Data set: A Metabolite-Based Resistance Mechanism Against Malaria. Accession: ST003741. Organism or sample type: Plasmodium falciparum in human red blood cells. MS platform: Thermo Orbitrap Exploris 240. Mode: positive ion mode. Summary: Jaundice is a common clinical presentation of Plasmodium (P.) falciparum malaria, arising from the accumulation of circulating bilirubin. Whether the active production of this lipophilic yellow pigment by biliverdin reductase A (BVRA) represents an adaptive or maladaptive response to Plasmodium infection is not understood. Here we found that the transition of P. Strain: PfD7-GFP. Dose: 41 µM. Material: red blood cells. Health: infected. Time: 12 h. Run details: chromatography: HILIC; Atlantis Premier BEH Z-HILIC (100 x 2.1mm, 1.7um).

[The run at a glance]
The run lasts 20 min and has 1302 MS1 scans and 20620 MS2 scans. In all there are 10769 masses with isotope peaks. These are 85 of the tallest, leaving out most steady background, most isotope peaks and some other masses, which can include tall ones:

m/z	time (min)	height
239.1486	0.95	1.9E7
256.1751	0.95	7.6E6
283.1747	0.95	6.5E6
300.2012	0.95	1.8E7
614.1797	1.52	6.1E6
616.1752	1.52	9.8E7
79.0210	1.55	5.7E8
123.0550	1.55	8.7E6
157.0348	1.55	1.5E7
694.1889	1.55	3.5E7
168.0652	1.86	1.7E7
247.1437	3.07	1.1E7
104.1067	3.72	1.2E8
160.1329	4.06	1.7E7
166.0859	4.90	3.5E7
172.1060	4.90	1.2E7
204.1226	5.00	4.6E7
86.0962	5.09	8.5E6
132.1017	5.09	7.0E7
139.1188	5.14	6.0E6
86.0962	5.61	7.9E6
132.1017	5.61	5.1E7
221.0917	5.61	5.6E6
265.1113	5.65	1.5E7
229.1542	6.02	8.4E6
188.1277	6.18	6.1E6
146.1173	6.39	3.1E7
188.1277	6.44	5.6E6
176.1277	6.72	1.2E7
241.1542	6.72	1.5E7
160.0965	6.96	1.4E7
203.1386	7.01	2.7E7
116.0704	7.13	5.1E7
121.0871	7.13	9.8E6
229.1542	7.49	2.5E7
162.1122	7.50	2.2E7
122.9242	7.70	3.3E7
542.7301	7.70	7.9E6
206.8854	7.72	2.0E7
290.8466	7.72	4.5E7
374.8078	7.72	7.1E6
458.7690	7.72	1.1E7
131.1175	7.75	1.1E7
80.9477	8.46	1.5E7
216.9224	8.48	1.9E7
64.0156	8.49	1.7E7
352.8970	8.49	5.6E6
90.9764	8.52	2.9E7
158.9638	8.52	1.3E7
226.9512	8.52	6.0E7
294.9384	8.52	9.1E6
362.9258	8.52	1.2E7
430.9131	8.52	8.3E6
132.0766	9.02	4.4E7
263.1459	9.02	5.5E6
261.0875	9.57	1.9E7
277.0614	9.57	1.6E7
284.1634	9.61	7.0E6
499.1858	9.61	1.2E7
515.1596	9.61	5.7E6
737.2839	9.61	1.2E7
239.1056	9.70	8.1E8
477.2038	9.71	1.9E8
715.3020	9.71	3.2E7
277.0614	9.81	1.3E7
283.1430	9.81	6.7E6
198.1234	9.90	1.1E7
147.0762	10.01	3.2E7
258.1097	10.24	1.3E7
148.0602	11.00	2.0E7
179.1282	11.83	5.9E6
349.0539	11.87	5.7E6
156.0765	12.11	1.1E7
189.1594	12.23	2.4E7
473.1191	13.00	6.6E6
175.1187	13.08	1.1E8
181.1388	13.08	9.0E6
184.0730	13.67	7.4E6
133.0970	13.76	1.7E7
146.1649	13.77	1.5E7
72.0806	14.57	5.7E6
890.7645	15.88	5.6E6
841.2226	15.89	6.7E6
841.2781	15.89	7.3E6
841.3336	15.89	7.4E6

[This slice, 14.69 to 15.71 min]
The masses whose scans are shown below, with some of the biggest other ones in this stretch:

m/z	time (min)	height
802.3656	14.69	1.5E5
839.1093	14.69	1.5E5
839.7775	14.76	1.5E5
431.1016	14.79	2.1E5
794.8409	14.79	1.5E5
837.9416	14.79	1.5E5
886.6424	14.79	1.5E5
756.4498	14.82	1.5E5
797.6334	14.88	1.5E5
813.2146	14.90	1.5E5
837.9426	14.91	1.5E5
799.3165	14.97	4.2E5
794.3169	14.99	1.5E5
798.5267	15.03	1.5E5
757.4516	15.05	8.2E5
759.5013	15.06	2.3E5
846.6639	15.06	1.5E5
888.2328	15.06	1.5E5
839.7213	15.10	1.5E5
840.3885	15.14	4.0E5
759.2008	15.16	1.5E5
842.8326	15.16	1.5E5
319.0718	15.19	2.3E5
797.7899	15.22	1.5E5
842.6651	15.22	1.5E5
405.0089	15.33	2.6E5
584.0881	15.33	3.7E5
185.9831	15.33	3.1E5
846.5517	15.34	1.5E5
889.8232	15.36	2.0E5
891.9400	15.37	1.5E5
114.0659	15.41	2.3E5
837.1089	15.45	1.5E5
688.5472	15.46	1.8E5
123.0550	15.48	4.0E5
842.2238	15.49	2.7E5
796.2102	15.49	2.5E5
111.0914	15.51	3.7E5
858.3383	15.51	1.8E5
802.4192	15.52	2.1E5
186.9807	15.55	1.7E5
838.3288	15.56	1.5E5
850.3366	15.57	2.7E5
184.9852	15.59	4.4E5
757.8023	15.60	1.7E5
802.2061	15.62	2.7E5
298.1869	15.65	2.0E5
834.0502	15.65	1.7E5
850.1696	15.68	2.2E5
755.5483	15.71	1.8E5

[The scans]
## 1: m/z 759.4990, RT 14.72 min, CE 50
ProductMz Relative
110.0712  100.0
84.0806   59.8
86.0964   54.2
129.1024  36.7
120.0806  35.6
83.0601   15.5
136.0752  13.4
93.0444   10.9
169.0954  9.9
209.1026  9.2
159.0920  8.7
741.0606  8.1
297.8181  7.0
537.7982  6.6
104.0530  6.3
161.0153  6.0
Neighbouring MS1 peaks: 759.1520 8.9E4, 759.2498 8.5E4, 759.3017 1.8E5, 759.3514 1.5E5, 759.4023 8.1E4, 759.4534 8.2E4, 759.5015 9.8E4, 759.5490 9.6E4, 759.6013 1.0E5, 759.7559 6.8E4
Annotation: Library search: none. No confident formula. By mass alone: 136.0752 C8H10NO+, 129.1024 C6H13N2O+, 120.0806 C8H10N+, 110.0712 C5H8N3+, 93.0444 C5H5N2+, 86.0964 C5H12N+, 84.0806 C5H10N+, 83.0601 C4H7N2+. Possible markers: 120.0806 (phenylalanine immonium), 110.0712 (histidine immonium), 86.0964 (leucine or isoleucine immonium). The spectrum may be mixed.

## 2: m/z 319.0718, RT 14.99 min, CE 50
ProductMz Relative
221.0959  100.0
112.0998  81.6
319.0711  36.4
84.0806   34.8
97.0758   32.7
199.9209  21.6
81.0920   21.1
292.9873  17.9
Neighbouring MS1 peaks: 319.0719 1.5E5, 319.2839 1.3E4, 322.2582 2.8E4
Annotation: C8H20N2O7PS+; most likely C8H19N2O7PS as [M+H]+. No structure assigned. Estimated probability 0.94.
Ranked candidates for C8H19N2O7PS [M+H]+:
- O=P(O)(O)OCCN1CCN(CCS(=O)(=O)O)CC1 (in silico), p=0.24
- something else, p=0.76
Peak assignments:
- m/z 84.0806 C5H10N+
- m/z 97.0758 C5H9N2+
- m/z 221.0959 C8H17N2O3S+ (loss of H3PO4)
- m/z 319.0711 precursor

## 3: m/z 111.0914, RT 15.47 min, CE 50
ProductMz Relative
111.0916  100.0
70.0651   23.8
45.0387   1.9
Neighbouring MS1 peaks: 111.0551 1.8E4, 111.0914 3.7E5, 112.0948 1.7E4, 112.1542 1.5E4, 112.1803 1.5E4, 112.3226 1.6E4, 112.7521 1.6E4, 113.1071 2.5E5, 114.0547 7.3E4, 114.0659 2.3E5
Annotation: Ion formula C6H11N2+; adduct and structure open. A better scan would help confirm this. Estimated probability 0.97.
Peak assignments:
- m/z 70.0651 C4H8N+ (loss of C2H3N)
- m/z 111.0916 precursor

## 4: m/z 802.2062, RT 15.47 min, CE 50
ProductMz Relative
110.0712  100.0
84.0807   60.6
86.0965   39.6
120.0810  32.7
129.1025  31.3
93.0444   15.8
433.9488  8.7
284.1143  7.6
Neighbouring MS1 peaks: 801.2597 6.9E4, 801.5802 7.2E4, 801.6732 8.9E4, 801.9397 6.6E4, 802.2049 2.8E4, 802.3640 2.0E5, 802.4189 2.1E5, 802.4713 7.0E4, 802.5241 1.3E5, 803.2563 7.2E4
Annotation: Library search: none. No confident formula. By mass alone: 129.1025 C6H13N2O+, 120.0810 C8H10N+, 110.0712 C5H8N3+, 93.0444 C5H5N2+, 86.0965 C5H12N+, 84.0807 C5H10N+. Possible markers: 120.0810 (phenylalanine immonium), 110.0712 (histidine immonium), 86.0965 (leucine or isoleucine immonium). The spectrum may be mixed.

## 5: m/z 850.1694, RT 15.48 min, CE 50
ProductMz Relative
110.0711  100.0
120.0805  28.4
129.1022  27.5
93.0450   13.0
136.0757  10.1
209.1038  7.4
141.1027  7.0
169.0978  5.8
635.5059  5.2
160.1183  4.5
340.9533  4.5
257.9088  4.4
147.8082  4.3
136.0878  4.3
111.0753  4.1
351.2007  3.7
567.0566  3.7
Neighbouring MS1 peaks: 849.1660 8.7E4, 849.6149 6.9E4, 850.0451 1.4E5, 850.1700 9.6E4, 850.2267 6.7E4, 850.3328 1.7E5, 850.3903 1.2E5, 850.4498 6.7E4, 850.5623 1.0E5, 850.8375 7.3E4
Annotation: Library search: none. No confident formula. By mass alone: 136.0757 C8H10NO+, 129.1022 C6H13N2O+, 120.0805 C8H10N+, 110.0711 C5H8N3+, 93.0450 C5H5N2+. Possible markers: 120.0805 (phenylalanine immonium), 110.0711 (histidine immonium). The spectrum may be mixed.

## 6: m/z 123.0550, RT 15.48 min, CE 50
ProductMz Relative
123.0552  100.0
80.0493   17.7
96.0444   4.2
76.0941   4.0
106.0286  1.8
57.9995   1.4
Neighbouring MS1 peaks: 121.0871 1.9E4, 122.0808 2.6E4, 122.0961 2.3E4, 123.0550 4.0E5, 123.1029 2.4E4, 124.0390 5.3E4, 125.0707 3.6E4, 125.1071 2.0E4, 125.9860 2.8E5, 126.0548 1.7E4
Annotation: C6H7N2O+; most likely C6H6N2O as [M+H]+. No structure assigned. Estimated probability 0.89.
Ranked candidates for C6H6N2O [M+H]+:
- Nicotinamide, NC(=O)c1cccnc1, p=0.48
- Isonicotinamide, NC(=O)c1ccncc1, p=0.10
- something else, p=0.42
Peak assignments:
- m/z 80.0493 C5H6N+ (loss of HNCO)
- m/z 96.0444 C5H6NO+ (loss of HCN)
- m/z 106.0286 C6H4NO+ (loss of NH3)
- m/z 123.0552 precursor

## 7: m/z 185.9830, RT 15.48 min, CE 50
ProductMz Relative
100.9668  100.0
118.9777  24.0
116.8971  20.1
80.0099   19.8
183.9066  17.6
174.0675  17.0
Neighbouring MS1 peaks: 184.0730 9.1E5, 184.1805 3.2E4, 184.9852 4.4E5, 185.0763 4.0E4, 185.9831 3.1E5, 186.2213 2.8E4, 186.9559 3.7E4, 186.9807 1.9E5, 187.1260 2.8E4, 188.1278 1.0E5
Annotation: Reads as inorganic or metal-containing ion. Estimated probability 0.65.

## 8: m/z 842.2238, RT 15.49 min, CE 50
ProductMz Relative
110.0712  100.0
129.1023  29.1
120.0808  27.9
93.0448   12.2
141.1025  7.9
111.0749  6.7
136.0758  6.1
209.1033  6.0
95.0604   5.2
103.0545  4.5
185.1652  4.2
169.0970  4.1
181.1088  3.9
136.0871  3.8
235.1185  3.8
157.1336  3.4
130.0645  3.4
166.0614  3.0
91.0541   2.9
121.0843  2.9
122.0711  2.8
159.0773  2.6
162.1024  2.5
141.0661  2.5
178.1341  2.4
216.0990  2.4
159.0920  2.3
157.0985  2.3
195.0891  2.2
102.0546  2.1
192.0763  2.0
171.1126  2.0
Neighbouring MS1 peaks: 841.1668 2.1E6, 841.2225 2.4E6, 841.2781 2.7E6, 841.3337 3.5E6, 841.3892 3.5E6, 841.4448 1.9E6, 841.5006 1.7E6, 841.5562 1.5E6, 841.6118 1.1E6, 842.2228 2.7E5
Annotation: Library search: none. No confident formula. By mass alone: 141.1025 C7H13N2O+, 136.0758 C8H10NO+, 129.1023 C6H13N2O+, 120.0808 C8H10N+, 110.0712 C5H8N3+, 95.0604 C5H7N2+, 93.0448 C5H5N2+. Possible markers: 120.0808 (phenylalanine immonium), 110.0712 (histidine immonium). The spectrum may be mixed.

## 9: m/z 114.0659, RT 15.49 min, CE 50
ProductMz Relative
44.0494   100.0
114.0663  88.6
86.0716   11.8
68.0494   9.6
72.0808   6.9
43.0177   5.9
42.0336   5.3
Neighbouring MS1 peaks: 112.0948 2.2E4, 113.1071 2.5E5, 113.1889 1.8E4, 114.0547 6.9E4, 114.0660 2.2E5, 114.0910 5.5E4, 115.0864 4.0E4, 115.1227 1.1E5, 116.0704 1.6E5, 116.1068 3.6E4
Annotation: [M+H]+ of C4H7N3O, probably Creatinine, CN1CC(=O)NC1=N. Estimated probability 0.86. Likely class: Carboxylic acids and derivatives.
Ranked candidates for C4H7N3O [M+H]+:
- Creatinine, CN1CC(=O)NC1=N, p=0.86
- something else, p=0.14
Peak assignments:
- m/z 42.0336 C2H4N+ (loss of C2H4N2O)
- m/z 43.0177 C2H3O+ (loss of C2H5N3)
- m/z 44.0494 C2H6N+ (loss of C2H2N2O)
- m/z 86.0716 C3H8N3+ (loss of CO)
- m/z 114.0663 precursor

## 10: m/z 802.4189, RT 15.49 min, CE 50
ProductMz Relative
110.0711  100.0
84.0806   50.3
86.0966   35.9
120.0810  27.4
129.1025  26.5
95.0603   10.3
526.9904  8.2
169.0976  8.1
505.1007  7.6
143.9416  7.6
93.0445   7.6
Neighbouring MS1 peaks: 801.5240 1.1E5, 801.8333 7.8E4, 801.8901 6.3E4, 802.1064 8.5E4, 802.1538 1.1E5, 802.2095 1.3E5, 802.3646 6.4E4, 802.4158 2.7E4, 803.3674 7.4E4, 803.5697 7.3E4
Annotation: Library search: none. No confident formula. By mass alone: 129.1025 C6H13N2O+, 120.0810 C8H10N+, 110.0711 C5H8N3+, 95.0603 C5H7N2+, 93.0445 C5H5N2+, 86.0966 C5H12N+, 84.0806 C5H10N+. Possible markers: 120.0810 (phenylalanine immonium), 110.0711 (histidine immonium), 86.0966 (leucine or isoleucine immonium). The spectrum may be mixed.

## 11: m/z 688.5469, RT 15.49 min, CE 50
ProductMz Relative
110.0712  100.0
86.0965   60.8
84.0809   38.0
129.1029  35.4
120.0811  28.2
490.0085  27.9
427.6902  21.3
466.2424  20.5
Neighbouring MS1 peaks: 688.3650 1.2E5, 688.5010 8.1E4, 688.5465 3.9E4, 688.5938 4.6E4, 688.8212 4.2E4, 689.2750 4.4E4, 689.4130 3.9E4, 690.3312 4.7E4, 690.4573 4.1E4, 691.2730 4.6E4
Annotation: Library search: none. No confident formula. By mass alone: 120.0811 C8H10N+, 110.0712 C5H8N3+, 86.0965 C5H12N+, 84.0809 C5H10N+. Possible markers: 120.0811 (phenylalanine immonium), 110.0712 (histidine immonium), 86.0965 (leucine or isoleucine immonium). The spectrum may be mixed.

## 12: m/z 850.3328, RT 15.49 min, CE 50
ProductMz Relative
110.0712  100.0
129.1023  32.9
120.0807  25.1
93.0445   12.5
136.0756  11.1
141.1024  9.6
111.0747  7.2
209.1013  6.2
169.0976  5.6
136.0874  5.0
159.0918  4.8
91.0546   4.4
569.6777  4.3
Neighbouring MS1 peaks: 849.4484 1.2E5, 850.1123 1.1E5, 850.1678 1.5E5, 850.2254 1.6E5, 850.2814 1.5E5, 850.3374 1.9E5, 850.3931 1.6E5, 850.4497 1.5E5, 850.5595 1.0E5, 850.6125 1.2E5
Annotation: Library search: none. No confident formula. By mass alone: 141.1024 C7H13N2O+, 136.0756 C8H10NO+, 129.1023 C6H13N2O+, 120.0807 C8H10N+, 110.0712 C5H8N3+, 93.0445 C5H5N2+. Possible markers: 120.0807 (phenylalanine immonium), 110.0712 (histidine immonium). The spectrum may be mixed.

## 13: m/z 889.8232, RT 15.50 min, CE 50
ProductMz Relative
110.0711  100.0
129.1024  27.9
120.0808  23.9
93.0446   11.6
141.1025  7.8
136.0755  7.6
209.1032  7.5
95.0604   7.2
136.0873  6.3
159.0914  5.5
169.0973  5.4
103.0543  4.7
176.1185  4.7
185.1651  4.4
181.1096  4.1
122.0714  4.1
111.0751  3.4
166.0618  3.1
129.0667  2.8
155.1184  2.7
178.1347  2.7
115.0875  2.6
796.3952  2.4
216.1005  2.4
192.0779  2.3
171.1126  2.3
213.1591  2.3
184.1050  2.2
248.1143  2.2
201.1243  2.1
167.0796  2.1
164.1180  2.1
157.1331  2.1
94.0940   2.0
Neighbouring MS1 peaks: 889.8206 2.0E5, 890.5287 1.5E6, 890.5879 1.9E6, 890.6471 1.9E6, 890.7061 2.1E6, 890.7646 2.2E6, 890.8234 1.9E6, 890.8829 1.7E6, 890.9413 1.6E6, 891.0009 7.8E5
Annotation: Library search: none. No confident formula. By mass alone: 169.0973 C8H13N2O2+, 159.0914 C10H11N2+, 141.1025 C7H13N2O+, 136.0755 C8H10NO+, 129.1024 C6H13N2O+, 120.0808 C8H10N+, 110.0711 C5H8N3+, 95.0604 C5H7N2+, 93.0446 C5H5N2+. Possible markers: 120.0808 (phenylalanine immonium), 110.0711 (histidine immonium). The spectrum may be mixed.

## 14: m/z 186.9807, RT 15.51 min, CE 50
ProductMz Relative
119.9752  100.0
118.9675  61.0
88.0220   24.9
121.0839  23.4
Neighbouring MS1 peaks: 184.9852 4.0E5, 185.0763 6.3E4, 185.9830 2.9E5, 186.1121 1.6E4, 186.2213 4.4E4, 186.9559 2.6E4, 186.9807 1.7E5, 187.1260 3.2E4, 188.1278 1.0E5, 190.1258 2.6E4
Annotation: Reads as inorganic or metal-containing ion. Estimated probability 0.65.

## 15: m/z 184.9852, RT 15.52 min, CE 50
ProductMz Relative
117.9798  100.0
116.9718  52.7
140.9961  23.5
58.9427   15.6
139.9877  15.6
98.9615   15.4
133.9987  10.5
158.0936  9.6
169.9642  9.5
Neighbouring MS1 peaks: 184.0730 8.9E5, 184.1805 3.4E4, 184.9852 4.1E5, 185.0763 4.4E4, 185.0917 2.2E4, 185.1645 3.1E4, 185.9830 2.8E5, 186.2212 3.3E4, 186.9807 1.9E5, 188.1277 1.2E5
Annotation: Reads as inorganic or metal-containing ion. Estimated probability 0.80.

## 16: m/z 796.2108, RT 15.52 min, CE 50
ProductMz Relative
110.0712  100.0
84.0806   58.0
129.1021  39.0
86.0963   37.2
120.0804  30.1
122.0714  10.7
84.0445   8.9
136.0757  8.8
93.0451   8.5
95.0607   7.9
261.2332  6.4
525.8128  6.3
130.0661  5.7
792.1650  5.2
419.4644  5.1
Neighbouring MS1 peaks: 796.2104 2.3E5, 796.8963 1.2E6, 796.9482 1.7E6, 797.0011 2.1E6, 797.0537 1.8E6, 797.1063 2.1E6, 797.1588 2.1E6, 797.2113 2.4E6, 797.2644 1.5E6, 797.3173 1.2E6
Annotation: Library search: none. No confident formula. By mass alone: 136.0757 C8H10NO+, 129.1021 C6H13N2O+, 122.0714 C6H8N3+, 120.0804 C8H10N+, 110.0712 C5H8N3+, 95.0607 C5H7N2+, 93.0451 C5H5N2+, 86.0963 C5H12N+, 84.0806 C5H10N+, 84.0445 C4H6NO+. Possible markers: 120.0804 (phenylalanine immonium), 110.0712 (histidine immonium), 86.0963 (leucine or isoleucine immonium). The spectrum may be mixed.

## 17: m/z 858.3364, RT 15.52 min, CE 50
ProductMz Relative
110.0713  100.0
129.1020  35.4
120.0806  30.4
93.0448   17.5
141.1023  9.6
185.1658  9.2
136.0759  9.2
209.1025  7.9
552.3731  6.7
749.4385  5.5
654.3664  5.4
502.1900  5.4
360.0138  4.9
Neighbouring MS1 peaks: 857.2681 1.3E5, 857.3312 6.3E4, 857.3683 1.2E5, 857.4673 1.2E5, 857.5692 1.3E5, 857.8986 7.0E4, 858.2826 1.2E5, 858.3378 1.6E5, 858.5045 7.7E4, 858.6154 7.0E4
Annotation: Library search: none. No confident formula. By mass alone: 141.1023 C7H13N2O+, 136.0759 C8H10NO+, 129.1020 C6H13N2O+, 120.0806 C8H10N+, 110.0713 C5H8N3+, 93.0448 C5H5N2+. Possible markers: 120.0806 (phenylalanine immonium), 110.0713 (histidine immonium). The spectrum may be mixed.

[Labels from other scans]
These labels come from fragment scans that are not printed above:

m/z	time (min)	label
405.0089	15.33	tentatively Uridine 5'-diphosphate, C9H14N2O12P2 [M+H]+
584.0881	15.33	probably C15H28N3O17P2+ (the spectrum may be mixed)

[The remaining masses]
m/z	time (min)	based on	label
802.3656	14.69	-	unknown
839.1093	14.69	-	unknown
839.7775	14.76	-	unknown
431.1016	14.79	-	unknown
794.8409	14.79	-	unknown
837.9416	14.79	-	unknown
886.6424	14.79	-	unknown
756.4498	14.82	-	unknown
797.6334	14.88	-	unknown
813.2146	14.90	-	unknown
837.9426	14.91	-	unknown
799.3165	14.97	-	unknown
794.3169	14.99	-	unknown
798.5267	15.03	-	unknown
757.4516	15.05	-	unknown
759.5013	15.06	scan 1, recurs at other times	unknown (perhaps background, or a peak's tail)
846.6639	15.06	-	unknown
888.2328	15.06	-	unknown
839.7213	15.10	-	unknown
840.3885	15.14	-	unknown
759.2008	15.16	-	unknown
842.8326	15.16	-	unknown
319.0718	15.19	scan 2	probably C8H19N2O7PS [M+H]+
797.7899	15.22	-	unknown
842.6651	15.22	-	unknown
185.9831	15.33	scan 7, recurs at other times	probably an inorganic or metal-containing ion (perhaps background, or a peak's tail)
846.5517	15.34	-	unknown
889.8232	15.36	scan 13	unknown
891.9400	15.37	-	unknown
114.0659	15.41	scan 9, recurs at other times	likely Creatinine, C4H7N3O [M+H]+ (perhaps background, or a peak's tail)
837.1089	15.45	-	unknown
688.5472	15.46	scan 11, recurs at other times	unknown (perhaps background, or a peak's tail)
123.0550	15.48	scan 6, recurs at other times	probably C6H6N2O [M+H]+ (perhaps background, or a peak's tail)
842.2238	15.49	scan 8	unknown
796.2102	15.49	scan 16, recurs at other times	unknown (perhaps background, or a peak's tail)
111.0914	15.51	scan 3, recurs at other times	probably C6H11N2+ (perhaps background, or a peak's tail)
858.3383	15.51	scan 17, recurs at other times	unknown (perhaps background, or a peak's tail)
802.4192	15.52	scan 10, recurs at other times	unknown (perhaps background, or a peak's tail)
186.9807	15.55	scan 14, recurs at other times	probably an inorganic or metal-containing ion (perhaps background, or a peak's tail)
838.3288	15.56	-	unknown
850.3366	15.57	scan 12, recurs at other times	unknown (perhaps background, or a peak's tail)
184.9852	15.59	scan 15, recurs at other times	probably an inorganic or metal-containing ion (perhaps background, or a peak's tail)
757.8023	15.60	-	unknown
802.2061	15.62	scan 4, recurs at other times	unknown (perhaps background, or a peak's tail)
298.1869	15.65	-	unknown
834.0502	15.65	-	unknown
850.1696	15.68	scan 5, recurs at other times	unknown (perhaps background, or a peak's tail)
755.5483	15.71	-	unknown